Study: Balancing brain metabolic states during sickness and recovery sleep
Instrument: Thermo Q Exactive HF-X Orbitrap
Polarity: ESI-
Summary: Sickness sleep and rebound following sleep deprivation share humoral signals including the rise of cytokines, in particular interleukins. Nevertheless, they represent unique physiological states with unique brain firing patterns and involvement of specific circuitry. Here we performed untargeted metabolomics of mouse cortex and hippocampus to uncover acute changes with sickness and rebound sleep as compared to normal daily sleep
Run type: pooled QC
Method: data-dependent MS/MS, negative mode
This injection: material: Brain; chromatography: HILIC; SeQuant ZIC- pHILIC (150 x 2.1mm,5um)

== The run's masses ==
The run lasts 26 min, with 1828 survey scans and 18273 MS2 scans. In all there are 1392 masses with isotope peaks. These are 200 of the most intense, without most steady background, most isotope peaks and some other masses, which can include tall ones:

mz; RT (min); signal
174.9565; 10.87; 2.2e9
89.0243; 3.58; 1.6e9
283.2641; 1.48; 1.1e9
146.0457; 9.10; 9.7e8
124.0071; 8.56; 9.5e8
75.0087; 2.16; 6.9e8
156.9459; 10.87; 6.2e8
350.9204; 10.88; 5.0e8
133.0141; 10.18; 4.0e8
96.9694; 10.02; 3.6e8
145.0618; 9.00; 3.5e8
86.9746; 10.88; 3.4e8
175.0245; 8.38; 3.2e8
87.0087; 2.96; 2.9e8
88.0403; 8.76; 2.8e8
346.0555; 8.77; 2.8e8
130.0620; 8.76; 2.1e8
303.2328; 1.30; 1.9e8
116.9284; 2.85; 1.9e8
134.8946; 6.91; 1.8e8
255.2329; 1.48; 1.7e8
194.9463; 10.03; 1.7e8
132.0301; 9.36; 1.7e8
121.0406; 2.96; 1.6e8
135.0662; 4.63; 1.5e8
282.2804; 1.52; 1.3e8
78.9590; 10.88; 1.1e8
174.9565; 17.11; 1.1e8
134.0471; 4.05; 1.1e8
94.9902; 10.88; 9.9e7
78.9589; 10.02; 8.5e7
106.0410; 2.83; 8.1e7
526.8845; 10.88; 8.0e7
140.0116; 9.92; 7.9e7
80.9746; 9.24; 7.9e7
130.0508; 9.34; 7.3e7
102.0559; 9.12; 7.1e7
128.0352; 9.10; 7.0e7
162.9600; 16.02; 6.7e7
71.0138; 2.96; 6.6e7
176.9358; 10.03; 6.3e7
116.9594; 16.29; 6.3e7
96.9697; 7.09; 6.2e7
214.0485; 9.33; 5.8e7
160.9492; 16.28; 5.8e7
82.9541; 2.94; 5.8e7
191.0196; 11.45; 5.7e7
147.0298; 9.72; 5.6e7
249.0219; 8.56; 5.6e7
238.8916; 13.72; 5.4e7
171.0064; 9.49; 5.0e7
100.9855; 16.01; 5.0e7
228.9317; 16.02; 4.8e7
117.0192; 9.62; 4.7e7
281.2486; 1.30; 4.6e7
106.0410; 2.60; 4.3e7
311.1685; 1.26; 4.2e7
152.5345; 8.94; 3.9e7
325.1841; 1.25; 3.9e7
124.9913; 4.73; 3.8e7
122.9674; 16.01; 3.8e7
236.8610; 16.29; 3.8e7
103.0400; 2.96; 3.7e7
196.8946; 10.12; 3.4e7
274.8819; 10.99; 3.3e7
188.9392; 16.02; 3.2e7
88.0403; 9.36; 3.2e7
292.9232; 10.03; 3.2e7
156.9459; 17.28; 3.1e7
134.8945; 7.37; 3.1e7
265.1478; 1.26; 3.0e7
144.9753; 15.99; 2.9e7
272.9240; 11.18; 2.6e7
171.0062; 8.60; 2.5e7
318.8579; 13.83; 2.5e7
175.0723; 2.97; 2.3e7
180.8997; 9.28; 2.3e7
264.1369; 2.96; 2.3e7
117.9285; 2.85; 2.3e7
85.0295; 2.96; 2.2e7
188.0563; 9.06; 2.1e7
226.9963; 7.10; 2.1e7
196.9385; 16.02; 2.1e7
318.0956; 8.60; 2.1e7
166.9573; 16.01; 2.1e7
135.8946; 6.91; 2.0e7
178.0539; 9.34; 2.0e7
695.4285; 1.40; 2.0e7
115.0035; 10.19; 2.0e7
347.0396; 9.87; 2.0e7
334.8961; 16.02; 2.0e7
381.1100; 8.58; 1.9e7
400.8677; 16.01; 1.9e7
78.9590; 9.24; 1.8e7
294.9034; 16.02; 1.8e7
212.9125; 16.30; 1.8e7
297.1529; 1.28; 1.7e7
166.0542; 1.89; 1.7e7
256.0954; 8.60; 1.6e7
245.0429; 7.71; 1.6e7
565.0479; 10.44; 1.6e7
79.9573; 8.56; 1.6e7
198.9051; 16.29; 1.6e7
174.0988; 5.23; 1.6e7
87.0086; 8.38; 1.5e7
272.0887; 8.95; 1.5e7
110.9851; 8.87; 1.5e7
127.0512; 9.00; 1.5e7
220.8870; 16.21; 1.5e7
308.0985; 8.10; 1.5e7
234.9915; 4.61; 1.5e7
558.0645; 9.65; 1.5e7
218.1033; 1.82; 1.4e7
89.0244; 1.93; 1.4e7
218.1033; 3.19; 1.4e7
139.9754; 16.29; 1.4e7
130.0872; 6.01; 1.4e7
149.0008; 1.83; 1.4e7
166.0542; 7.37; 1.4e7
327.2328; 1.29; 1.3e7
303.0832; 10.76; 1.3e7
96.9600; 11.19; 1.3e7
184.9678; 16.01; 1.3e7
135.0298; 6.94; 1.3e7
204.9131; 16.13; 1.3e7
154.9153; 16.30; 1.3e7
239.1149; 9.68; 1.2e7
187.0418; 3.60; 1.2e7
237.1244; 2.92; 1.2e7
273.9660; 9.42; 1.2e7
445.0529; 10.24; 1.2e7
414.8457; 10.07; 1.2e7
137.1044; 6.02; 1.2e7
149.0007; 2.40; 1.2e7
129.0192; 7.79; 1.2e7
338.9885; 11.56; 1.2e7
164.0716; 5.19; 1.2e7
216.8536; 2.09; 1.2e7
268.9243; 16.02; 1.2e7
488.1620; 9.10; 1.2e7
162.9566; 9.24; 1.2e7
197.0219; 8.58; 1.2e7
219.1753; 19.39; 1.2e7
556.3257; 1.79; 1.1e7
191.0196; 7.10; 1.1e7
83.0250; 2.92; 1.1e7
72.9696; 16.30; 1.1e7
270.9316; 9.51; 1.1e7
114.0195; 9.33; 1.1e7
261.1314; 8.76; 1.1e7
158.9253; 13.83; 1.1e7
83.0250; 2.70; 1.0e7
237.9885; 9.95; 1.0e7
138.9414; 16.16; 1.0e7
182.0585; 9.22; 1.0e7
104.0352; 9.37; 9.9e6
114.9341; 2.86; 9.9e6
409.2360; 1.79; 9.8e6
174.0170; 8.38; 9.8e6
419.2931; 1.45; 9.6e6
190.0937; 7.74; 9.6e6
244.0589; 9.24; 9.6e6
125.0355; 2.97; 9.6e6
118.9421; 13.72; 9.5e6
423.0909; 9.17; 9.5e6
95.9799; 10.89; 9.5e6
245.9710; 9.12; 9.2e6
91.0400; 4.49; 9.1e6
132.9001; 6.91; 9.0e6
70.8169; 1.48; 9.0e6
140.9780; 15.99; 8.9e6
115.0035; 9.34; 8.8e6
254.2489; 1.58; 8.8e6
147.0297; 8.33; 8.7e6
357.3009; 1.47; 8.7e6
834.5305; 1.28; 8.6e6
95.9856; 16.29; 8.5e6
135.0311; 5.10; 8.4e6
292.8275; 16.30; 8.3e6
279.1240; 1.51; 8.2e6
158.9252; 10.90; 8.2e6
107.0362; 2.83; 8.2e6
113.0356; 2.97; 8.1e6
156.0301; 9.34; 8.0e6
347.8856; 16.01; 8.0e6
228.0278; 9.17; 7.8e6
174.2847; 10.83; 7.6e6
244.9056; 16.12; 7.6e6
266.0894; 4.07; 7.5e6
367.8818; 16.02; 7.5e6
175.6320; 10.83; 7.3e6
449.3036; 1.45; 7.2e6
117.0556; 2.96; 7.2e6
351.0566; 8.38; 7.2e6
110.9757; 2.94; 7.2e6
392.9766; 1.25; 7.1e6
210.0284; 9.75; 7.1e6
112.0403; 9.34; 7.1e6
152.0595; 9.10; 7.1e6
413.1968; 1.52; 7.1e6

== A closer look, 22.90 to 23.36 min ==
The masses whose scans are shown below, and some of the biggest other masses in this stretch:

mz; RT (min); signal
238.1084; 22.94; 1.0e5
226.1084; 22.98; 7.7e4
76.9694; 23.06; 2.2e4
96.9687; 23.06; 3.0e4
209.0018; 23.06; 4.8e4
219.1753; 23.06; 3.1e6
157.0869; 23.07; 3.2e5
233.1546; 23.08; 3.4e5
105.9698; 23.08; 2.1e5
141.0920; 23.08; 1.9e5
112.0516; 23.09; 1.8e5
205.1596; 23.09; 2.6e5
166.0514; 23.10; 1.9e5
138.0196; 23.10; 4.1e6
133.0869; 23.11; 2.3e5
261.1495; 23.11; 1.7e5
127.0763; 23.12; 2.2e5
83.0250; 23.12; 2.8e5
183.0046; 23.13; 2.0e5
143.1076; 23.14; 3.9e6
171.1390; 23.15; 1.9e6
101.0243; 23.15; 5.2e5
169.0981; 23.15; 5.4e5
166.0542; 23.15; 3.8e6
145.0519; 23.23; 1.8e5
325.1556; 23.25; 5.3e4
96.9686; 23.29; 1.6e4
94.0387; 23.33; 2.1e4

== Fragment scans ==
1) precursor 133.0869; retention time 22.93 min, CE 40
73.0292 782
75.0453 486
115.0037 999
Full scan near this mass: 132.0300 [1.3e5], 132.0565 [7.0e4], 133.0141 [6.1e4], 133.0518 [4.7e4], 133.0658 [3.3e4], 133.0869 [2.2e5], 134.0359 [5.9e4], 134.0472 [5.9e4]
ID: Ion C6H13O3-, likely [M-H]- of C6H14O3; structure open. Confidence 0.73.
Annotated peaks:
73.0292: C3H5O2- (loss of C3H8O)
75.0453: C3H7O2- (loss of C3H6O)

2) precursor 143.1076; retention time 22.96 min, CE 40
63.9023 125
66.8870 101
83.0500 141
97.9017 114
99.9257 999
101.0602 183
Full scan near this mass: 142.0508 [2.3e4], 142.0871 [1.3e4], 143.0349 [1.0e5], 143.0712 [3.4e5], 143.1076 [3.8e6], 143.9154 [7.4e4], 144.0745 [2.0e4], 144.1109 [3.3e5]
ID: Ion C8H15O2-, likely [M-H]- of C8H16O2; structure open. Much of the strong signal is not assigned to this ion.

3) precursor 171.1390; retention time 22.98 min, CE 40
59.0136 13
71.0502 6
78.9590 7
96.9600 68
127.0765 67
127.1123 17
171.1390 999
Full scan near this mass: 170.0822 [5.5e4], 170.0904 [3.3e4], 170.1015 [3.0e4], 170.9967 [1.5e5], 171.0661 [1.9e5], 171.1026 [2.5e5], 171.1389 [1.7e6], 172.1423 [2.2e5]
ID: Ion C10H19O2-, likely [M-H]- of C10H20O2; structure open. Confidence 0.99.
Annotated peaks:
59.0136: C2H3O2-
71.0502: C4H7O-
127.0765: C7H11O2- (loss of C3H8)
127.1123: C8H15O- (loss of C2H4O)
171.1390: C10H19O2- precursor

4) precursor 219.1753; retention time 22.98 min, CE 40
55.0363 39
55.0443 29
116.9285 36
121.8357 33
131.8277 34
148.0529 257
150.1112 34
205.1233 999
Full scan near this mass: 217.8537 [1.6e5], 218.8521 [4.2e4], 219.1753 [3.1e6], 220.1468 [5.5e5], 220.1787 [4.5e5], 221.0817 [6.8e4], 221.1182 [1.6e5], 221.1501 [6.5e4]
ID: Best ion formula, uncertain: C15H23O-. Much of the strong signal is not assigned to this ion.

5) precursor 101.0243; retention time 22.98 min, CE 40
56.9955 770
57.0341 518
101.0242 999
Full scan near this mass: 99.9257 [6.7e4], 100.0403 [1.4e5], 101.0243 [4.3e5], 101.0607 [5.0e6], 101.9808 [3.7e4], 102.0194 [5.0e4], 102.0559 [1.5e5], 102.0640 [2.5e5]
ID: Ion formula C4H5O3-; adduct and structure open. May be an in-source fragment. The spectrum may be mixed.

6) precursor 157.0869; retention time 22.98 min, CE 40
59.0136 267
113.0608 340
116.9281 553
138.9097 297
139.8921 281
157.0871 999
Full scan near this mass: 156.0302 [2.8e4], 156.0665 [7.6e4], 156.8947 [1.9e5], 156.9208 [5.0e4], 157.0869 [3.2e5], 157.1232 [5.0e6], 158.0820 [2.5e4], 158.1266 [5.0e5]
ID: Ion C8H13O3-, likely [M-H]- of C8H14O3; structure open. The spectrum may be mixed.

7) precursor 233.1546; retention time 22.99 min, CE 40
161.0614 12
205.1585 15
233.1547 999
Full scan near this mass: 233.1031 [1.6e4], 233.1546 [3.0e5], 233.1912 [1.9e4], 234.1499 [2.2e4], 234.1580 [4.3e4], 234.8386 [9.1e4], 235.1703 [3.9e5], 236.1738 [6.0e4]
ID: Ion formula C15H21O2-; adduct and structure open. This scan alone may not settle the call.

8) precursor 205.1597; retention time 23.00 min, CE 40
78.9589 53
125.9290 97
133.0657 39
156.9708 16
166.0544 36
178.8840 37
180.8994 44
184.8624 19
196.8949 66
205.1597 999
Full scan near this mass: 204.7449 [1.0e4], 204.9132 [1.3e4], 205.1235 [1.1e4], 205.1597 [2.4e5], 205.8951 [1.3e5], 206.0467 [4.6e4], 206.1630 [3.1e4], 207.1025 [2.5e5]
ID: Best ion formula, uncertain: C14H21O-. The call may need more than this one scan.

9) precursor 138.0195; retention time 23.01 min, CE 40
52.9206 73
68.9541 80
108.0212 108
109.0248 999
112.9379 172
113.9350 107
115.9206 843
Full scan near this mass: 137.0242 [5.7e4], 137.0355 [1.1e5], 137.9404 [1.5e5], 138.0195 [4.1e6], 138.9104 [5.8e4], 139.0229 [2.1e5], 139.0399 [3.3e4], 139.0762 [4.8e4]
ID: Ion C6H4NO3-, likely [M-H]- of C6H5NO3; structure open. Much of the strong signal is not assigned to this ion.

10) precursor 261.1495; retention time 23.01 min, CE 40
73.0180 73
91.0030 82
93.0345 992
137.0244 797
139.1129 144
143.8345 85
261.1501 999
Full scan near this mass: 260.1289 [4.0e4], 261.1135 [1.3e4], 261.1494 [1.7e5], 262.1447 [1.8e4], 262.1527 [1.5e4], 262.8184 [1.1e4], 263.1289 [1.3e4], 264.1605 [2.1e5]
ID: Ion C16H21O3-, likely [M-H]- of C16H22O3; structure open. Confidence 0.99.
Annotated peaks:
93.0345: C6H5O-
137.0244: C7H5O3-
139.1129: C9H15O-
261.1501: C16H21O3- precursor
Structure candidates for C16H22O3 [M-H]-, most likely first:
Homosalate, CC1CC(OC(=O)c2ccccc2O)CC(C)(C)C1 (53%)
none of these (47%)

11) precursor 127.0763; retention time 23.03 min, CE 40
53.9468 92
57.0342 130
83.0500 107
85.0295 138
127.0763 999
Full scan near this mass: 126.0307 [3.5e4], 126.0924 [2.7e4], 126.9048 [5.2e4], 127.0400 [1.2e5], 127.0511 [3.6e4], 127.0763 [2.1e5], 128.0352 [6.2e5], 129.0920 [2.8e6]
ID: Ion C7H11O2-, likely [M-H]- of C7H12O2; structure open. Confidence 0.90. The spectrum may be mixed.
Annotated peaks:
57.0342: C3H5O- (loss of C4H6O)
83.0500: C5H7O- (loss of C2H4O)
85.0295: C4H5O2- (loss of C3H6)
127.0763: C7H11O2- precursor
Structure candidates for C7H12O2 [M-H]-, most likely first:
2-heptenoic acid, CCCCC=CC(=O)O (4%)
Cyclohexanecarboxylic acid, O=C(O)C1CCCCC1 (4%)
2,3-heptanedione, CCCCC(=O)C(C)=O (3%)
none of these (89%)

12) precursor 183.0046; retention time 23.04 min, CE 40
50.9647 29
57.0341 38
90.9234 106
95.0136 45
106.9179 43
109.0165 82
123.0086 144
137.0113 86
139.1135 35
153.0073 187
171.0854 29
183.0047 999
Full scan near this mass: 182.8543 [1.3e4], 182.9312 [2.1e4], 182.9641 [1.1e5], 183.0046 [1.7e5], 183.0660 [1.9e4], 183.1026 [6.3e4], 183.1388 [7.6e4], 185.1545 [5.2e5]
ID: Ion C6H3N2O5-, likely [M-H]- of C6H4N2O5; structure open. The spectrum may be mixed.

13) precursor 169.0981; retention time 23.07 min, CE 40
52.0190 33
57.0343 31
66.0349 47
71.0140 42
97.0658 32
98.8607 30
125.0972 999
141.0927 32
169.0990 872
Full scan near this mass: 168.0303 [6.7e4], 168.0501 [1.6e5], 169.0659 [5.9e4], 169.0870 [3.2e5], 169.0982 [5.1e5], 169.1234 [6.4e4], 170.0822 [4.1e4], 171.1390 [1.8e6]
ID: Ion formula C8H13N2O2-; adduct and structure open.

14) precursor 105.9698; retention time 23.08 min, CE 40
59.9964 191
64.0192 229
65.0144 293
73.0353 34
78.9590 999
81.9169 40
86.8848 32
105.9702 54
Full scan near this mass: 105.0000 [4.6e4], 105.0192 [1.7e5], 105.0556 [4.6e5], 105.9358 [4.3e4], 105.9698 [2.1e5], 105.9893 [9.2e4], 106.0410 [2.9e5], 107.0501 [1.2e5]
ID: Precursor loses HCN to 78.9590. The spectrum may be mixed.

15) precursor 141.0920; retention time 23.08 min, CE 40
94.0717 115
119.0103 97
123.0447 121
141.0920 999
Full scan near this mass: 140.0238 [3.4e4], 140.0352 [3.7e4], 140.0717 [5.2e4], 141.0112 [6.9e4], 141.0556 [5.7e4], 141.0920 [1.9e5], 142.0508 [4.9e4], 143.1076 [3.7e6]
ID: Ion C8H13O2-, likely [M-H]- of C8H14O2; structure open. The spectrum may be mixed.

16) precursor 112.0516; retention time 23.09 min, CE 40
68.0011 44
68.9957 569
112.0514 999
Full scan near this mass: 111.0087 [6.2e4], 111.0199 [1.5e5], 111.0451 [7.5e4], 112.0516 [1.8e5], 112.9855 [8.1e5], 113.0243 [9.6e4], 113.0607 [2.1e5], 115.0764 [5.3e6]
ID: Best ion formula, uncertain: C4H6N3O-.

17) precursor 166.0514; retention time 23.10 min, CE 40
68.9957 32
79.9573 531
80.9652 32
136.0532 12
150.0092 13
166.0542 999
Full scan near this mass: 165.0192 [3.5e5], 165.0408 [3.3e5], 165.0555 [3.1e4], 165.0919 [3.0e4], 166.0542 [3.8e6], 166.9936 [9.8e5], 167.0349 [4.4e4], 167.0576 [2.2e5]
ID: Ion C5H12NO3S-, likely [M-H]- of C5H13NO3S; structure open. Confidence 0.82.
Annotated peaks:
80.9652: HO3S- (loss of C5H11N)
166.0542: C5H12NO3S- precursor
Structure candidates for C5H13NO3S [M-H]-, most likely first:
5-aminopentane-1-sulfonic acid, NCCCCCS(=O)(=O)O (5%)
2-(propylamino)ethanesulfonic acid, CCCNCCS(=O)(=O)O (5%)
2-methyl-1-(methylamino)propane-1-sulfonic acid, CNC(C(C)C)S(=O)(=O)O (4%)
3-amino-2-methylbutane-2-sulfonic acid, CC(N)C(C)(C)S(=O)(=O)O (4%)
none of these (82%)

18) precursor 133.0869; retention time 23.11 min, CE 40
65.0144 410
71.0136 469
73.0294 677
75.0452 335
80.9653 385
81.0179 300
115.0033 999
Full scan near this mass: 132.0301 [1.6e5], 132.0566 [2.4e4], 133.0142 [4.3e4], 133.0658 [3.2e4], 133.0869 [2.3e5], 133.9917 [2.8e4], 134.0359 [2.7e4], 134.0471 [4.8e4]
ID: Best ion formula, uncertain: C6H13O3-.

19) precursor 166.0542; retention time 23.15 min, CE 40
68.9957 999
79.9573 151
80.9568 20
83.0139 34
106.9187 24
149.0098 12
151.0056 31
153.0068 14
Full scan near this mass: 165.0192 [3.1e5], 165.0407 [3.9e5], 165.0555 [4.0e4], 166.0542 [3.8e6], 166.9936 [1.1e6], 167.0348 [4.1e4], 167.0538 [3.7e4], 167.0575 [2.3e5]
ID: Best ion formula, uncertain: C5H12NO3S-. This scan alone may not settle the call. Much of the strong signal is not assigned to this ion.

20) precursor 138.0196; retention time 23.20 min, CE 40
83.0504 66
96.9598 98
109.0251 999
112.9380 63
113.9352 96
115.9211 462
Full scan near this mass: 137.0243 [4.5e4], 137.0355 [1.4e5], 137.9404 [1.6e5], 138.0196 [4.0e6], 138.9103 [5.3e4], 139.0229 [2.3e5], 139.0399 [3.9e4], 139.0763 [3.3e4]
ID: Ion C6H4NO3-, likely [M-H]- of C6H5NO3; structure open. Much of the strong signal is not assigned to this ion.

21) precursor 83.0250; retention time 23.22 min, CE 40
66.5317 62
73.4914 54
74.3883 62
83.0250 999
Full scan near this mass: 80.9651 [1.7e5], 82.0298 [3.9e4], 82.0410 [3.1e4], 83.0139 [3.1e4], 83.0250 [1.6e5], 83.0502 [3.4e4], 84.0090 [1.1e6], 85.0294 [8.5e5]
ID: Ion formula C3H3N2O-; adduct and structure open. This scan alone may not settle the call.

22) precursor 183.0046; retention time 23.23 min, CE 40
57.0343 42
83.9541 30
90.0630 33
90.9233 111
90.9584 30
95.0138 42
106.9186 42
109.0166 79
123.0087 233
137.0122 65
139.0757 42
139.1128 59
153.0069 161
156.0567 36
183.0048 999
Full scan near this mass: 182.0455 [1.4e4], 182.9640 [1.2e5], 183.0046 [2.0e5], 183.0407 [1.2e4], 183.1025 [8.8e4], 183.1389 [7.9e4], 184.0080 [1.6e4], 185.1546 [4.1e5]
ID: Best ion formula, uncertain: C6H3N2O5-. The call may need more than this one scan. The spectrum may be mixed.

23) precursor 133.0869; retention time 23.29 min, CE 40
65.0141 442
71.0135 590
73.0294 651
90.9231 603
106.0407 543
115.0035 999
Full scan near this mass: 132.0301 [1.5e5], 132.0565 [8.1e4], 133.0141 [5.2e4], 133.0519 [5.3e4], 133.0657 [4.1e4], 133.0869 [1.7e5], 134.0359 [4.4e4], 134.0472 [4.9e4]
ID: Best ion formula, uncertain: C6H13O3-.

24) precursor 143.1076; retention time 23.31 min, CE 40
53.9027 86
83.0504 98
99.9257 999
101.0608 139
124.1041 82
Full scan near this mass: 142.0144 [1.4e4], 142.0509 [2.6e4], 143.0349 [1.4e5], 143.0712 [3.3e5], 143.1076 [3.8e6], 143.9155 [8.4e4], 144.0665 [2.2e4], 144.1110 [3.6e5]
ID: Ion C8H15O2-, likely [M-H]- of C8H16O2; structure open. Much of the strong signal is not assigned to this ion.

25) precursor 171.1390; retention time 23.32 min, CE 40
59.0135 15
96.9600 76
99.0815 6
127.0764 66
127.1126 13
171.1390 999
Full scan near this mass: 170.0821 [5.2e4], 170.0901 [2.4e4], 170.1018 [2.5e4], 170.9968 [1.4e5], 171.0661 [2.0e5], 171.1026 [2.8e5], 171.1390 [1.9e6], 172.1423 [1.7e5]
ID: Ion C10H19O2-, likely [M-H]- of C10H20O2; structure open. Confidence 0.99.
Annotated peaks:
59.0135: C2H3O2-
99.0815: C6H11O- (loss of C4H8O)
127.0764: C7H11O2- (loss of C3H8)
127.1126: C8H15O- (loss of C2H4O)
171.1390: C10H19O2- precursor

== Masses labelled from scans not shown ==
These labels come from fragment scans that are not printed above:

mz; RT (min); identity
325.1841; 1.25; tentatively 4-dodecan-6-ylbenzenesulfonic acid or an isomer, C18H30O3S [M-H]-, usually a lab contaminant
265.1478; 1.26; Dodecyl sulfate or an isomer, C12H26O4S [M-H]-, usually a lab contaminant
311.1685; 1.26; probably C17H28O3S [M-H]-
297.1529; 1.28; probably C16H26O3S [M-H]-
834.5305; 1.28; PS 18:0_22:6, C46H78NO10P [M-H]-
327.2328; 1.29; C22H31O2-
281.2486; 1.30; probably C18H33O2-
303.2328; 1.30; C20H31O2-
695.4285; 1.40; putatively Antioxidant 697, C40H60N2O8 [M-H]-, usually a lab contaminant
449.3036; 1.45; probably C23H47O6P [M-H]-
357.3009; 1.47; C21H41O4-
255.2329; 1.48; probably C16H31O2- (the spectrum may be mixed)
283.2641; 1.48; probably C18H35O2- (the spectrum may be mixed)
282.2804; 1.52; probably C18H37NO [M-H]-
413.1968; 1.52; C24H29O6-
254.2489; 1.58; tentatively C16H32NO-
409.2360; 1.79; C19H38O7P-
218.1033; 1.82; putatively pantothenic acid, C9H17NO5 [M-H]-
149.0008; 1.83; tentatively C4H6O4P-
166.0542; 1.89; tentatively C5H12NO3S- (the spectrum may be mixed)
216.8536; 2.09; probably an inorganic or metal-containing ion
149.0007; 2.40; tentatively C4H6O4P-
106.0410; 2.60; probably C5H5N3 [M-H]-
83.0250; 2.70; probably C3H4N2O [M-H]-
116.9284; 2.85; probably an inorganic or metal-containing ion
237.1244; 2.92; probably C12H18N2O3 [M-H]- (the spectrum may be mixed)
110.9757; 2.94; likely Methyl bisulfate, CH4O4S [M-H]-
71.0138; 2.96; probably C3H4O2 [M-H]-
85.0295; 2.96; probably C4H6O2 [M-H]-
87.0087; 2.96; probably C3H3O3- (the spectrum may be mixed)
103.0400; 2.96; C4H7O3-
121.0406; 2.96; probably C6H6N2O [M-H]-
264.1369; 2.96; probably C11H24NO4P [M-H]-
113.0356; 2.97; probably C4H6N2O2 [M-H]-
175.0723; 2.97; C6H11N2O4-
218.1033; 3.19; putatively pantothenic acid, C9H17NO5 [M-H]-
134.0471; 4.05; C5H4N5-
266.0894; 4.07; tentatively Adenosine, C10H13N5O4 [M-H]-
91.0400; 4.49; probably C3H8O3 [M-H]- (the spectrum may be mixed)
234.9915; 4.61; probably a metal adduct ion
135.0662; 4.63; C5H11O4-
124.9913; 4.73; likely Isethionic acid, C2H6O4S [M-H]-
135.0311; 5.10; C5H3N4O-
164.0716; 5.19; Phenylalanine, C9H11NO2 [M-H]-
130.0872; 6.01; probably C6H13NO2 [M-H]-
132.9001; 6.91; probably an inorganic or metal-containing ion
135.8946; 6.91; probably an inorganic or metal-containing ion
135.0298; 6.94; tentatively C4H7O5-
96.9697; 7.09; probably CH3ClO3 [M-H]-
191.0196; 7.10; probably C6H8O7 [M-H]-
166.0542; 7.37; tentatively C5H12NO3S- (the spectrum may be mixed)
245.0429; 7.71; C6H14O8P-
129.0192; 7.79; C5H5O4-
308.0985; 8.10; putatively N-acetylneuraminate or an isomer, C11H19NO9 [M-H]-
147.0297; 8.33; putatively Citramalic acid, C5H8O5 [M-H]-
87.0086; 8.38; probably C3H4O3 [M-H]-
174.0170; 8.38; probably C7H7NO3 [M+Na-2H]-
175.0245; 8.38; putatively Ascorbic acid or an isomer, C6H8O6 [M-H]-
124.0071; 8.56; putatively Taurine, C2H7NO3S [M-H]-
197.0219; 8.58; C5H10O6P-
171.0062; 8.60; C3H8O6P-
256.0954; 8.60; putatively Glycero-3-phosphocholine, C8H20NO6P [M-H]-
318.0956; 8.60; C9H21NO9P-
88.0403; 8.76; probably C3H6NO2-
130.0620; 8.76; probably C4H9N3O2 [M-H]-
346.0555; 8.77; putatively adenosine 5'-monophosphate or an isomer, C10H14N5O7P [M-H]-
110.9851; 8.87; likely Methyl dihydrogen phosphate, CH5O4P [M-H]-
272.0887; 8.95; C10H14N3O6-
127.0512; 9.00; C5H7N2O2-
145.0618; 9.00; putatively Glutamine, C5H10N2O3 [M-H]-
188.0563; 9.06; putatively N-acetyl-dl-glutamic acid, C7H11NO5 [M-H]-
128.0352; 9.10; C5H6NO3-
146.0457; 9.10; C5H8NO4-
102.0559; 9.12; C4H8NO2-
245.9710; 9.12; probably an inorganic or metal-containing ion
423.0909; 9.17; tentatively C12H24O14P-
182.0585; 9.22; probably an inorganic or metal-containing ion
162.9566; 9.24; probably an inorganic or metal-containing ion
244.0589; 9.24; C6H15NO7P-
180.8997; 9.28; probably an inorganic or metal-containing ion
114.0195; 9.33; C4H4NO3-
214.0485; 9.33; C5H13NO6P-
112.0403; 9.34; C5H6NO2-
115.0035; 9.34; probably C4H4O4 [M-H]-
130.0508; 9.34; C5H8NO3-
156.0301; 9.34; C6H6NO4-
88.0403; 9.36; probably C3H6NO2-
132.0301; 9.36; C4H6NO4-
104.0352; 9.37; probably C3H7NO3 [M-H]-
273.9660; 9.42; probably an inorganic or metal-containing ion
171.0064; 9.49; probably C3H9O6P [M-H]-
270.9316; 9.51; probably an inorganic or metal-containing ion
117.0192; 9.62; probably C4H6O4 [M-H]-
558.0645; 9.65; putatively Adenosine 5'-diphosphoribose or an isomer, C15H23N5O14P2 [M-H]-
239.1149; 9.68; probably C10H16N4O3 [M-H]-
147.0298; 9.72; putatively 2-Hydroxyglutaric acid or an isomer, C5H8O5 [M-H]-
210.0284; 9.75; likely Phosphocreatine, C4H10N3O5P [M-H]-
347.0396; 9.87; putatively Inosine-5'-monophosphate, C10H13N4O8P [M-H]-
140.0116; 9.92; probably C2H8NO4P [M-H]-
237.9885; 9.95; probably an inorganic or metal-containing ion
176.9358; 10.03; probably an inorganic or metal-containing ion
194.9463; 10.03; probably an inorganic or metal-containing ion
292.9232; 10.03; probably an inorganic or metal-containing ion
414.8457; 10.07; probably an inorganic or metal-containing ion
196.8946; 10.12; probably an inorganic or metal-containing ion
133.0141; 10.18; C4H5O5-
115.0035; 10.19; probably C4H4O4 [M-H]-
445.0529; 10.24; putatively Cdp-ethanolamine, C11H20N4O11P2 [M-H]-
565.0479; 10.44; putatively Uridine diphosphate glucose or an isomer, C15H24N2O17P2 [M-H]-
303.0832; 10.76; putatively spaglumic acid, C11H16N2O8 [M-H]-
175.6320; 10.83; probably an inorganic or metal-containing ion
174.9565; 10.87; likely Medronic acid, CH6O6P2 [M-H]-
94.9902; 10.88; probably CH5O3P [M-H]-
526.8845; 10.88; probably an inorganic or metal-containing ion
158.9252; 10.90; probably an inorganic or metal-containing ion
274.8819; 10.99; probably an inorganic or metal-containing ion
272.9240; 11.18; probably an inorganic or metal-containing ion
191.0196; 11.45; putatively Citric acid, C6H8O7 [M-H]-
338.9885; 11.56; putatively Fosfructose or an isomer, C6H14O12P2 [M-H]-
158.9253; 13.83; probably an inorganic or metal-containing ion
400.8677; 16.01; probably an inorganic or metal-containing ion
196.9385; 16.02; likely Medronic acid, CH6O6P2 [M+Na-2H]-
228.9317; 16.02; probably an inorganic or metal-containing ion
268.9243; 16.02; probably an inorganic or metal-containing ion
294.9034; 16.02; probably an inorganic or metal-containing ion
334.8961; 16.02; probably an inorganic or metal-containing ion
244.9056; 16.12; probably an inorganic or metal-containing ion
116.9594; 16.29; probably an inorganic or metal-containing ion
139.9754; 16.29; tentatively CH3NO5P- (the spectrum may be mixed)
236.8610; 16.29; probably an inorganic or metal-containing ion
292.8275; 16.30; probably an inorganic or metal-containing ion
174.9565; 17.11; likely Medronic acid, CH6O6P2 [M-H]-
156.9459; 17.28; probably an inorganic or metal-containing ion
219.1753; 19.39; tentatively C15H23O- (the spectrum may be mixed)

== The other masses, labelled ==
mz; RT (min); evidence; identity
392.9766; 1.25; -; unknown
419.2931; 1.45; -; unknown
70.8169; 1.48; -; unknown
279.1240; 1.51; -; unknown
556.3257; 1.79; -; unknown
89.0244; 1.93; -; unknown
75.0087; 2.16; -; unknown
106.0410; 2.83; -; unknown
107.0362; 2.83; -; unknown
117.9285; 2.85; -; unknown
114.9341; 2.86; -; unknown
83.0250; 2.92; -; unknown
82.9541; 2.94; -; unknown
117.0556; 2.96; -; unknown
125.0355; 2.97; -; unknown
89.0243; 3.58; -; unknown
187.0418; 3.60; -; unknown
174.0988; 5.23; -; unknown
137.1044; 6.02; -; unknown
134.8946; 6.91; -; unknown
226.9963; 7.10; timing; probably [M+Cl]- of the molecule that gives 191.0196 (C6H8O7)
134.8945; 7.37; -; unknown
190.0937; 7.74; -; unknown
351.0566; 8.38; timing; probably [2M-H]- of the molecule that gives 175.0245 (putatively Ascorbic acid or an isomer)
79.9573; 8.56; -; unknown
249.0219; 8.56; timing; probably [2M-H]- of the molecule that gives 124.0071 (putatively Taurine)
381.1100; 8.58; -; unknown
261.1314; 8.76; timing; probably [2M-H]- of the molecule that gives 130.0620 (C4H9N3O2)
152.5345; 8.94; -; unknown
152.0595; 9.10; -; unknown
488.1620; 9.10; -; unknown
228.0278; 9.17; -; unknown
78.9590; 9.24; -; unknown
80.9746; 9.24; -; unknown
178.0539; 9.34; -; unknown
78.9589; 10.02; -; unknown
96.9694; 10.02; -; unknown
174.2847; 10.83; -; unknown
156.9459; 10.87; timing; probably [M-H-H2O]- of the molecule that gives 174.9565 (likely Medronic acid)
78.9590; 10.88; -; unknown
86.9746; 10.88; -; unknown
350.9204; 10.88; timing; probably [2M-H]- of the molecule that gives 174.9565 (likely Medronic acid)
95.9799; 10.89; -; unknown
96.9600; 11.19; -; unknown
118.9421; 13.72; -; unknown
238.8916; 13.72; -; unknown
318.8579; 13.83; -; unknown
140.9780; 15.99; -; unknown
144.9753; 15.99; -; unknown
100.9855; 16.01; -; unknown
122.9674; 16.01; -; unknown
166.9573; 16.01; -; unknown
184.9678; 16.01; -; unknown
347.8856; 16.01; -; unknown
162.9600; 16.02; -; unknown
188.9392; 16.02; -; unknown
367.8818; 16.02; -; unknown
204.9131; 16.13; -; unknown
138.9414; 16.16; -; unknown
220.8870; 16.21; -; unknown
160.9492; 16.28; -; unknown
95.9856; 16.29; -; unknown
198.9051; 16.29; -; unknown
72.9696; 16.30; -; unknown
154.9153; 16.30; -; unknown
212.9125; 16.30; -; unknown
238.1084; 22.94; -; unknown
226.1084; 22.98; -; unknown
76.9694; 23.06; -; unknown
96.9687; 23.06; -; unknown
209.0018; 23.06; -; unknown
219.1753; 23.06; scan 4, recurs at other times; tentatively C15H23O- (the spectrum may be mixed) (perhaps background, or a peak's tail)
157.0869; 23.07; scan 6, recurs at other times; probably C8H14O3 [M-H]- (the spectrum may be mixed) (perhaps background, or a peak's tail)
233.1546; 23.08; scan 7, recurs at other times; probably C15H21O2- (perhaps background, or a peak's tail)
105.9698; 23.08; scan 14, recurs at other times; unknown (perhaps background, or a peak's tail)
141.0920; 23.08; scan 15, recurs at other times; probably C8H14O2 [M-H]- (the spectrum may be mixed) (perhaps background, or a peak's tail)
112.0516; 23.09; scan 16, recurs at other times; tentatively C4H6N3O- (perhaps background, or a peak's tail)
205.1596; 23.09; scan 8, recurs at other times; tentatively C14H21O- (perhaps background, or a peak's tail)
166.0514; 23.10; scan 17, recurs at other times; probably C5H13NO3S [M-H]- (perhaps background, or a peak's tail)
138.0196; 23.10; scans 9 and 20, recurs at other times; probably C6H5NO3 [M-H]- (the spectrum may be mixed) (perhaps background, or a peak's tail)
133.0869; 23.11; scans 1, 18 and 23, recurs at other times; probably C6H14O3 [M-H]- (perhaps background, or a peak's tail)
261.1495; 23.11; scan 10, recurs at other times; probably C16H22O3 [M-H]- (perhaps background, or a peak's tail)
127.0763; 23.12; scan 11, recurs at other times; probably C7H12O2 [M-H]- (the spectrum may be mixed) (perhaps background, or a peak's tail)
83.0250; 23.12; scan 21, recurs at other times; probably C3H3N2O- (perhaps background, or a peak's tail)
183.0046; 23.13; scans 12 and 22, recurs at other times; probably C6H4N2O5 [M-H]- (the spectrum may be mixed) (perhaps background, or a peak's tail)
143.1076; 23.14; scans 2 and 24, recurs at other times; probably C8H16O2 [M-H]- (the spectrum may be mixed) (perhaps background, or a peak's tail)
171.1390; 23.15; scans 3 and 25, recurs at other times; probably C10H20O2 [M-H]- (perhaps background, or a peak's tail)
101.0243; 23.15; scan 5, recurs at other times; probably C4H5O3- (the spectrum may be mixed) (perhaps background, or a peak's tail)
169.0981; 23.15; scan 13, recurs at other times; probably C8H13N2O2- (perhaps background, or a peak's tail)
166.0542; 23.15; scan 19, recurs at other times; tentatively C5H12NO3S- (the spectrum may be mixed) (perhaps background, or a peak's tail)
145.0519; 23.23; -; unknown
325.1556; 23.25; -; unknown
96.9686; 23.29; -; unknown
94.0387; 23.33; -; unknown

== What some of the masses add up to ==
- At 7.10 min, 2 masses probably come from one molecule, C6H8O7: 191.0196 [M-H]- and 226.9963 [M+Cl]-.
- At 8.38 min, 2 masses probably come from one molecule, putatively Ascorbic acid or an isomer (C6H8O6): 175.0245 [M-H]- and 351.0566 [2M-H]-.
- At 8.56 min, 2 masses probably come from one molecule, putatively Taurine (C2H7NO3S): 124.0071 [M-H]- and 249.0219 [2M-H]-.
- At 8.76 min, 2 masses probably come from one molecule, C4H9N3O2: 130.0620 [M-H]- and 261.1314 [2M-H]-.
- At 10.87 min, 3 masses probably come from one molecule, likely Medronic acid (CH6O6P2): 174.9565 [M-H]-, 156.9459 [M-H-H2O]- and 350.9204 [2M-H]-.